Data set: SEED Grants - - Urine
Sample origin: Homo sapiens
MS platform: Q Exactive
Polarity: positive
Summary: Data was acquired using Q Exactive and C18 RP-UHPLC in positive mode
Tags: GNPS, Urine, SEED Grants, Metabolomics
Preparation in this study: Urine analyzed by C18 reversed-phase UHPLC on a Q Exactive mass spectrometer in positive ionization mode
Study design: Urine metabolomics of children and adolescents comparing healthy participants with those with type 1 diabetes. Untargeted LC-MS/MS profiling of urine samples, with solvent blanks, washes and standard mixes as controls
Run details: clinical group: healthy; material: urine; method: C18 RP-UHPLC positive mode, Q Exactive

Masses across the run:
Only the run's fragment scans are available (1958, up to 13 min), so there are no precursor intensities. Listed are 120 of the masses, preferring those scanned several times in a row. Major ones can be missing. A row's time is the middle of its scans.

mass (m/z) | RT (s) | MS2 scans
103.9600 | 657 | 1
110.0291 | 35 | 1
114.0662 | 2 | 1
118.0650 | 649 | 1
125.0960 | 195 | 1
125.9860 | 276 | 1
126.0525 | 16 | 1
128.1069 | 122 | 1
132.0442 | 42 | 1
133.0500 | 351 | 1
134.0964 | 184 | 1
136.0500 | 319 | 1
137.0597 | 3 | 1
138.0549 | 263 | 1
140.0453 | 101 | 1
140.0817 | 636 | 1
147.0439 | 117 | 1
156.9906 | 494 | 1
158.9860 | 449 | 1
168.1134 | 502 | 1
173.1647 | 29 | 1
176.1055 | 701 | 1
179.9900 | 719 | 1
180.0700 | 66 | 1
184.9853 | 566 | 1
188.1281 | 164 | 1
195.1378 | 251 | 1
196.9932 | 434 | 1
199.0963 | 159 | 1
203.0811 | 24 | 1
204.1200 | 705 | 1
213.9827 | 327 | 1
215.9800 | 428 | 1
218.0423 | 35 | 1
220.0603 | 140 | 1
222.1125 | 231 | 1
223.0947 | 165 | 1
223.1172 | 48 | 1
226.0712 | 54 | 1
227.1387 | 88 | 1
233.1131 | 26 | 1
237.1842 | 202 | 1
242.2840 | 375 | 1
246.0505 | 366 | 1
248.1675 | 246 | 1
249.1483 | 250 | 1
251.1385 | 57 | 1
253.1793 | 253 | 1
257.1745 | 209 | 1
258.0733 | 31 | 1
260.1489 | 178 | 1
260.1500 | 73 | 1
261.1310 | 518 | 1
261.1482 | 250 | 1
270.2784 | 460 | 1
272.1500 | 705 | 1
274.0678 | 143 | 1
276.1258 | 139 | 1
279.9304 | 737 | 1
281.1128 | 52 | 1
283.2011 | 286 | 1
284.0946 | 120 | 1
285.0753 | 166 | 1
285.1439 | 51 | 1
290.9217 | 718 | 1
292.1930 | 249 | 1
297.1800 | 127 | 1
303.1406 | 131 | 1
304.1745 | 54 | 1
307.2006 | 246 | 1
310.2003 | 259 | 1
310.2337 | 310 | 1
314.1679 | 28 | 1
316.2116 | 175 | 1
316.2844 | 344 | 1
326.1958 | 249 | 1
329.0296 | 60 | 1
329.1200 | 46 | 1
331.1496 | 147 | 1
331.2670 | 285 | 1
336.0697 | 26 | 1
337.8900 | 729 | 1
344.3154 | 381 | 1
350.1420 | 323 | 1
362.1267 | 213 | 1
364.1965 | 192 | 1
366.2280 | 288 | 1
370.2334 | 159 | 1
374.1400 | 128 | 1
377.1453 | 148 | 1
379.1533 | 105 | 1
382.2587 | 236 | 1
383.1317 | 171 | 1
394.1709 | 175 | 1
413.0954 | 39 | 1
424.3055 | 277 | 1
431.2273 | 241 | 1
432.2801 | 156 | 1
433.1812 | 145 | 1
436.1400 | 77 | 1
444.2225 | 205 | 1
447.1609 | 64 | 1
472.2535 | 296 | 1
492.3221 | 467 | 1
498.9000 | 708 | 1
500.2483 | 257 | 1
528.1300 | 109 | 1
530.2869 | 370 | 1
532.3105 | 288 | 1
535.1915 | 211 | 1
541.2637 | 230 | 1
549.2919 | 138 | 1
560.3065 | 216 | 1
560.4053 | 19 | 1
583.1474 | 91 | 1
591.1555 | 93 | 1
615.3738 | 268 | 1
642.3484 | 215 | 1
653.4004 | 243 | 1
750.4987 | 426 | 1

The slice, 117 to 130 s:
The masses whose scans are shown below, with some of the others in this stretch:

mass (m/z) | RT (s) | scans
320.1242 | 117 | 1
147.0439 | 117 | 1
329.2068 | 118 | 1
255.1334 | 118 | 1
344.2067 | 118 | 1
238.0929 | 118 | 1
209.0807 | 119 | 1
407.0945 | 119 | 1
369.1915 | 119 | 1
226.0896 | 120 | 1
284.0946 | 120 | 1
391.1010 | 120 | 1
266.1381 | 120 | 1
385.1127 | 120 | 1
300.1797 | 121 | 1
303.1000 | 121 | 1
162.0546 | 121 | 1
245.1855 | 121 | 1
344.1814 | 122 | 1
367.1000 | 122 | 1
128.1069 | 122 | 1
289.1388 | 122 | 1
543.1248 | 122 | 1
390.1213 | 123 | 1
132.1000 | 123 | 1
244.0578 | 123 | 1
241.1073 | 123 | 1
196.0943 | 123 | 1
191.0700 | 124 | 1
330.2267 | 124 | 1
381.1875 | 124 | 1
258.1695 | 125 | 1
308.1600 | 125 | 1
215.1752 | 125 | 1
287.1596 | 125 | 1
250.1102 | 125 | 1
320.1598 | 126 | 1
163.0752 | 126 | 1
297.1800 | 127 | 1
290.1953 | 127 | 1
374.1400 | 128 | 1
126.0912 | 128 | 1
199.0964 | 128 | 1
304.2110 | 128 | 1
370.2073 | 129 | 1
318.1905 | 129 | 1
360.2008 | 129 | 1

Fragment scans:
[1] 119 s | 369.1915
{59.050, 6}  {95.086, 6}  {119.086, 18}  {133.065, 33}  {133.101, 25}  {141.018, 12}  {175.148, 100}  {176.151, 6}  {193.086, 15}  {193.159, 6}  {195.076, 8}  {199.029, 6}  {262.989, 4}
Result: Fragments with one fitting formula: 141.018 C6H5O4+, 133.101 C10H13+, 119.086 C9H11+, 95.086 C7H11+, 59.050 C3H7O+. Ranked ion formulas (unconfirmed): C20H25N4O3+ 0.42; C19H29O7+ 0.14.

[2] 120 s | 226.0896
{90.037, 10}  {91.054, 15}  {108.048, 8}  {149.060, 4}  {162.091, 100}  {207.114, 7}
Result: Fragments: 162.091 C10H12NO+, 108.048 C3H10NOS+, 91.054 C7H7+, 90.037 C3H8NS+. Tentative composition C11H16NO2S+. Estimated probability 0.51.

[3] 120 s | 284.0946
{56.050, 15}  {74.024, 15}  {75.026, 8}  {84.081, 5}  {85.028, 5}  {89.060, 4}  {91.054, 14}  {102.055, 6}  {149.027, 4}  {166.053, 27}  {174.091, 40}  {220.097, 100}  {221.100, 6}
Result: Fragments: 220.097 C12H14NO3+, 174.091 C11H12NO+, 166.053 C5H12NO3S+. C13H18NO4S+; most likely C13H17NO4S as [M+H]+. No structure assigned. Estimated probability 0.99.
Candidates for C13H17NO4S [M+H]+, with the chance of each:
4-methylsulfinyl-2-[(2-phenylacetyl)amino]butanoic acid, CS(=O)CCC(NC(=O)Cc1ccccc1)C(=O)O (in silico): 0.22
not listed: 0.78

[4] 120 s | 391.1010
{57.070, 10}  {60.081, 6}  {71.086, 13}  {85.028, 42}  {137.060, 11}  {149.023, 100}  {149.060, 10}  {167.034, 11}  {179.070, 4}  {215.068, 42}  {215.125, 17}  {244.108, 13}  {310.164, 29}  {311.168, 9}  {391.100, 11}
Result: Fragments with one fitting formula: 85.028 C4H5O2+, 71.086 C5H11+, 60.081 C3H10N+, 57.070 C4H9+. Often a marker: 85.028 (the acylcarnitine marker); isomers are possible. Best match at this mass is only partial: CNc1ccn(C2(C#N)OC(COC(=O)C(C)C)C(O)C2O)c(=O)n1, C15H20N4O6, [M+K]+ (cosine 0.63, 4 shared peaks).

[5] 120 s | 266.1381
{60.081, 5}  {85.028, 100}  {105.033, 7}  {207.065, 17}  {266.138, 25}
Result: Losses: C3H9N (trimethylamine) to 207.065. Marker ions: 105.033 benzoyl, 85.028 acylcarnitine marker. [M]+, C14H20NO4, C[N+](C)(C)CC(CC(=O)O)OC(=O)c1ccccc1, Benzoyl-carnitine [level 2]

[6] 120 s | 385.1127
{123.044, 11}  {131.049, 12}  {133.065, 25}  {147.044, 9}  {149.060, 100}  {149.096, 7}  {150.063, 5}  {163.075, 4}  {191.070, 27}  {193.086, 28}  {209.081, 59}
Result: Fragment formulas: 209.081 C11H13O4+, 149.060 C9H9O2+. Ion formula C17H21O10+; adduct and structure open. Estimated probability 0.99.

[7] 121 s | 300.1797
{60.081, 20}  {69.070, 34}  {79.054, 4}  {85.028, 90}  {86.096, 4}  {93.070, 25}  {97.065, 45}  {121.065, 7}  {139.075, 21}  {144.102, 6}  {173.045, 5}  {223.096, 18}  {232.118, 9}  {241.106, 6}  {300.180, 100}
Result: Fragments: 139.075 C8H11O2+, 97.065 C6H9O+, 93.070 C7H9+, 85.028 C4H5O2+, 69.070 C5H9+, 60.081 C3H10N+. Level 3: CAR 8:2;O | C15H25NO5 | [M+H]+.

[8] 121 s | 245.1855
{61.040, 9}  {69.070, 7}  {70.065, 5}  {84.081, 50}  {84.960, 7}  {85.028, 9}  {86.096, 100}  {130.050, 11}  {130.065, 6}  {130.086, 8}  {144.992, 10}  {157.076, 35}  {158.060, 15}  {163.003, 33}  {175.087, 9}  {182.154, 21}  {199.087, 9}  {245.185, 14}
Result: Fragment formulas: 182.154 C11H20NO+, 86.096 C5H12N+, 84.081 C5H10N+. C12H25N2O3+; most likely C12H24N2O3 as [M+H]+. No structure assigned. Estimated probability 0.96. Likely class: Carboxylic acids and derivatives.

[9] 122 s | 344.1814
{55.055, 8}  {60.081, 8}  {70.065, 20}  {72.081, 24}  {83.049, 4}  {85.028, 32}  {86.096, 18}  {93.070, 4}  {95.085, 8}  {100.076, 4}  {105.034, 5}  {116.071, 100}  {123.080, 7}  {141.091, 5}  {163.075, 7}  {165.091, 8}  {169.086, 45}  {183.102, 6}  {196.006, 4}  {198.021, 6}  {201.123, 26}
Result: C15H26N3O6+; most likely C15H25N3O6 as [M+H]+. No structure assigned. Estimated probability 0.99.

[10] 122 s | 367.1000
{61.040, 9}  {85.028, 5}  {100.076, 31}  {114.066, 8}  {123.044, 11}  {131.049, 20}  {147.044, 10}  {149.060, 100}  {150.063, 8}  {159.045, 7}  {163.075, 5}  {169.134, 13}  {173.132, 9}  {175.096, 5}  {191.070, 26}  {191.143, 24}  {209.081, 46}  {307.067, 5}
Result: Fragment formulas: 209.081 C11H13O4+, 191.070 C11H11O3+, 149.060 C9H9O2+, 131.049 C9H7O+. Tentative composition C17H19O9+. Estimated probability 0.81.

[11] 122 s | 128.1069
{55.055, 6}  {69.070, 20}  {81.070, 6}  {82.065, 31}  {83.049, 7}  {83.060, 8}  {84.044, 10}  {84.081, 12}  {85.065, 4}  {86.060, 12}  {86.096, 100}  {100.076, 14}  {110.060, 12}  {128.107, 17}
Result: Fragments: 86.096 C5H12N+, 82.065 C5H8N+. Ion formula C7H14NO+; adduct and structure open. May be an in-source fragment. Estimated probability 1.00.

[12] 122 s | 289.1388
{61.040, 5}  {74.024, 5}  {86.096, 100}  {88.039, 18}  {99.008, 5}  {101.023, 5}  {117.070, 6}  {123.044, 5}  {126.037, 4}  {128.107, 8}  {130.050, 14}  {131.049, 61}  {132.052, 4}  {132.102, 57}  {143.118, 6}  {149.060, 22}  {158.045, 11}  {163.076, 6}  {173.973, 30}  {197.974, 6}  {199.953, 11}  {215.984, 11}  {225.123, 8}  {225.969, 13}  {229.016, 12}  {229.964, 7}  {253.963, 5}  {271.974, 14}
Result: Fragments: 149.060 C9H9O2+, 132.102 C6H14NO2+, 131.049 C9H7O+, 86.096 C5H12N+. C12H21N2O6+; most likely C12H20N2O6 as [M+H]+. No structure assigned. Estimated probability 1.00.

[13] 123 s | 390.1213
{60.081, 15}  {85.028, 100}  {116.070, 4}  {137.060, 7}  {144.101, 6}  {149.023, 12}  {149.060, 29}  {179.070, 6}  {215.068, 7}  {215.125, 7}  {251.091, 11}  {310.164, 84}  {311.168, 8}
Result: Fragments: 310.164 C16H24NO5+, 149.060 C9H9O2+, 85.028 C4H5O2+. C16H24NO8S+; most likely C16H23NO8S as [M+H]+. No structure assigned. Estimated probability 0.91.
Candidates for C16H23NO8S [M+H]+, with the chance of each:
C[N+](C)(C)CC(CC(=O)[O-])OC(=O)CCc1cccc(OS(=O)(=O)O)c1 (in silico): 0.16
not listed: 0.84

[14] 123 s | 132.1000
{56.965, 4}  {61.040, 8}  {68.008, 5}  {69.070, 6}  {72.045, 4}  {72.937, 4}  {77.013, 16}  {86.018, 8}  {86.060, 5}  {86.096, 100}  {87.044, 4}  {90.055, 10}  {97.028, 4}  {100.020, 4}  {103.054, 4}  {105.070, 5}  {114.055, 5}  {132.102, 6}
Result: C6H14NO2+; most likely C6H13NO2 as [M+H]+. No structure assigned. Estimated probability 0.80.

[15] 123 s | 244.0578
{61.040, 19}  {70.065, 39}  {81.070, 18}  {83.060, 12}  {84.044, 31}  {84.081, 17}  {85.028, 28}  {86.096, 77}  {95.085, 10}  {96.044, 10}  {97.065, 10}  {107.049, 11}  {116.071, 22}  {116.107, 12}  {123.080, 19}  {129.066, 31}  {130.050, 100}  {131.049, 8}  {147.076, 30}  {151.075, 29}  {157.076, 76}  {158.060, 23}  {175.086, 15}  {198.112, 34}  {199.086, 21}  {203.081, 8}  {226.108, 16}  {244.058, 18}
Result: Tentative composition C11H11NNaO4+. Another ion of the same compound would help confirm this.

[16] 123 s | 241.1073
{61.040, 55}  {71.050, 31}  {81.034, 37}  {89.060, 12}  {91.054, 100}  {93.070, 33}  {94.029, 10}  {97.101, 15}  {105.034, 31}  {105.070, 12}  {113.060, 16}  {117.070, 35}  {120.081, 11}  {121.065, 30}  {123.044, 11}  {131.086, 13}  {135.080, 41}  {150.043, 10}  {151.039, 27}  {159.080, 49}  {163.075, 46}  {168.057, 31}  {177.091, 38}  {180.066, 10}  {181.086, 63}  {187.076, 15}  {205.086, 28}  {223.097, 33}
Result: Precursor loses H2O to 223.097, 2 H2O to 205.086, C2H4O2 to 181.086, CH2O2 + H2O to 177.091. Fragments with one fitting formula: 135.080 C9H11O+, 117.070 C9H9+, 93.070 C7H9+, 91.054 C7H7+, 81.034 C5H5O+. Often a marker: 91.054 (benzyl or tropylium); isomers are possible.

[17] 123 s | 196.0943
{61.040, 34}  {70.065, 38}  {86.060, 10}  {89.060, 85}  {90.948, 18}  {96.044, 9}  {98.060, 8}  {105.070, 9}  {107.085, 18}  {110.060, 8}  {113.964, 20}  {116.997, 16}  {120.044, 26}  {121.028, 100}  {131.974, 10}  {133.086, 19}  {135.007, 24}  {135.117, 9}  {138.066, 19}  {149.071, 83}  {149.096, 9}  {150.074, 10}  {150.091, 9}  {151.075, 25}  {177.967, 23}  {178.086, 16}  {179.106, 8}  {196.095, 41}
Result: Ion formula C8H15NNaO3+; adduct and structure open. Another ion of the same compound would help confirm this.

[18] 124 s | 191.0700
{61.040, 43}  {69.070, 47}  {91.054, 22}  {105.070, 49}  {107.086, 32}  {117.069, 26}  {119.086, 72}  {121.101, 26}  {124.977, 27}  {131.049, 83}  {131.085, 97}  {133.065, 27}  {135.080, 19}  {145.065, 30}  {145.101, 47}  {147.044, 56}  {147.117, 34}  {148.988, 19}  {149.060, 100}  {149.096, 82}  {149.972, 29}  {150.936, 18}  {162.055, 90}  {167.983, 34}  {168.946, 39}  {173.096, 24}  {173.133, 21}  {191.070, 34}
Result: Precursor loses C2H2O to 149.060, CH2O2 to 145.065, C2H4O2 to 131.049, C3H2O3 to 105.070. Peaks explained: 149.060 C9H9O2+, 131.049 C9H7O+. Ion formula C11H11O3+; adduct and structure open.

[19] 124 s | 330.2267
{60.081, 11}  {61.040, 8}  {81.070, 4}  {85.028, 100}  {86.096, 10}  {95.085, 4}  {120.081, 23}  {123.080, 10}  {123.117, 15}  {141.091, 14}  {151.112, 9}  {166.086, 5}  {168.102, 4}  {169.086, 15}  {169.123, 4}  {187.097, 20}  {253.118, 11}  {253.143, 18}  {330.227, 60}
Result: Assigned product ions: 253.143 C14H21O4+, 187.097 C9H15O4+, 169.086 C9H13O3+, 123.117 C9H15+, 120.081 C8H10N+, 85.028 C4H5O2+. acylcarnitine; CAR 10:1;O; C17H31NO5; [M+H]+.

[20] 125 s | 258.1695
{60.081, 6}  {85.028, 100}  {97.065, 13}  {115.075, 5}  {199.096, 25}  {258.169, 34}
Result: Fragments: 199.096 C10H15O4+, 97.065 C6H9O+, 85.028 C4H5O2+, 60.081 C3H10N+. Lipid: CAR 6:1 (C13H23NO4, [M+H]+).

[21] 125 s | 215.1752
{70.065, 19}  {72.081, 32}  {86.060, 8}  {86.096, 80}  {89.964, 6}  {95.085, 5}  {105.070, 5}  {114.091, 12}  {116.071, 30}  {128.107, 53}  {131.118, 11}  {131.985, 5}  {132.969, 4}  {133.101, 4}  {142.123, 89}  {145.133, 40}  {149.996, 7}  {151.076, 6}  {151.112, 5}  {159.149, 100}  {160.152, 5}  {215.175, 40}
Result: Fragment formulas: 159.149 C8H19N2O+, 145.133 C7H17N2O+, 142.123 C8H16NO+, 128.107 C7H14NO+, 86.096 C5H12N+, 72.081 C4H10N+. C11H23N2O2+; most likely C11H22N2O2 as [M+H]+. No structure assigned. Estimated probability 0.95.
Candidates for C11H22N2O2 [M+H]+, with the chance of each:
CCCC(=O)NCCCCNC(=O)CC (in silico): 0.11
N-[5-(propanoylamino)pentyl]propanamide, CCC(=O)NCCCCCNC(=O)CC: 0.03
not listed: 0.86

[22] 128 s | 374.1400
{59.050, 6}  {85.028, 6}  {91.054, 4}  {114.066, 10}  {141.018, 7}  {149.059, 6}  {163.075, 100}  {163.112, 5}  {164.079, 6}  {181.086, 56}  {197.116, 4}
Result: Fragments with one fitting formula: 114.066 C4H8N3O+, 85.028 C4H5O2+, 59.050 C3H7O+.

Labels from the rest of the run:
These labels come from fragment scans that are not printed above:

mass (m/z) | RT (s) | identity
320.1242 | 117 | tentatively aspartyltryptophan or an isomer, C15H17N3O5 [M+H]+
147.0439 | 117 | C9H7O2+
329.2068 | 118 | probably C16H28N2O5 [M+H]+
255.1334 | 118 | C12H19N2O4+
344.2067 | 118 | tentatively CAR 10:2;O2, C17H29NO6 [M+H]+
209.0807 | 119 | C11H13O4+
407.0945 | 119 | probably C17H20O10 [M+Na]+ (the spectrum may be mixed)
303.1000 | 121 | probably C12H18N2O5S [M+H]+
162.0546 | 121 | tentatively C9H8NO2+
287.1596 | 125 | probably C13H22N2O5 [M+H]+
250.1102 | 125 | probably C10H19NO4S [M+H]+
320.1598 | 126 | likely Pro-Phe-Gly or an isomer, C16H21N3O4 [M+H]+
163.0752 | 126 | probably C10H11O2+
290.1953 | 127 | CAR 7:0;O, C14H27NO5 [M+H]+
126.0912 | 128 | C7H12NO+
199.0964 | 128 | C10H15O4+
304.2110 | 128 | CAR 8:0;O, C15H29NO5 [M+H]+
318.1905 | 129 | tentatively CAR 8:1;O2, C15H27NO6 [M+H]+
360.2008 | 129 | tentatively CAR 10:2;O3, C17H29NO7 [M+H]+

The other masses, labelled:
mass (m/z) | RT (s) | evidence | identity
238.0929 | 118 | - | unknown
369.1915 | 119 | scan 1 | unknown
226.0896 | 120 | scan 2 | tentatively C11H16NO2S+
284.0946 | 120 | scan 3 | probably C13H17NO4S [M+H]+
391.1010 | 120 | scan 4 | unknown
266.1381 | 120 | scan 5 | putatively Benzoyl-carnitine, C14H20NO4 [M]+
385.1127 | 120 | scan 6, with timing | probably [M+H]+ of the molecule that gives 407.0945 (C17H20O10)
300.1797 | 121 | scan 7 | CAR 8:2;O, C15H25NO5 [M+H]+
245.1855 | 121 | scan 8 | probably C12H24N2O3 [M+H]+
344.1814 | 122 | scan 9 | probably C15H25N3O6 [M+H]+
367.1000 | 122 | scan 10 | tentatively C17H19O9+
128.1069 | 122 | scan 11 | C7H14NO+
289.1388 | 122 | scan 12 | probably C12H20N2O6 [M+H]+
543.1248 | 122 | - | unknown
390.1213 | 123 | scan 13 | probably C16H23NO8S [M+H]+
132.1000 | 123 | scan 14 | probably C6H13NO2 [M+H]+
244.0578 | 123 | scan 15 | tentatively C11H11NNaO4+
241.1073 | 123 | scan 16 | unknown
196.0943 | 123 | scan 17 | probably C8H15NNaO3+
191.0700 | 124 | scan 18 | probably C11H11O3+
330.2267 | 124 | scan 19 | CAR 10:1;O, C17H31NO5 [M+H]+
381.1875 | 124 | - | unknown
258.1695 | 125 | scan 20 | CAR 6:1, C13H23NO4 [M+H]+
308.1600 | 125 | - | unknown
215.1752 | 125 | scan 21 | probably C11H22N2O2 [M+H]+
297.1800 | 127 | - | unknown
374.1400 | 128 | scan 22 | unknown
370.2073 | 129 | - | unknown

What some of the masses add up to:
- At 119 s, 2 masses probably come from one molecule, C17H20O10: 407.0945 [M+Na]+ and 385.1127 [M+H]+.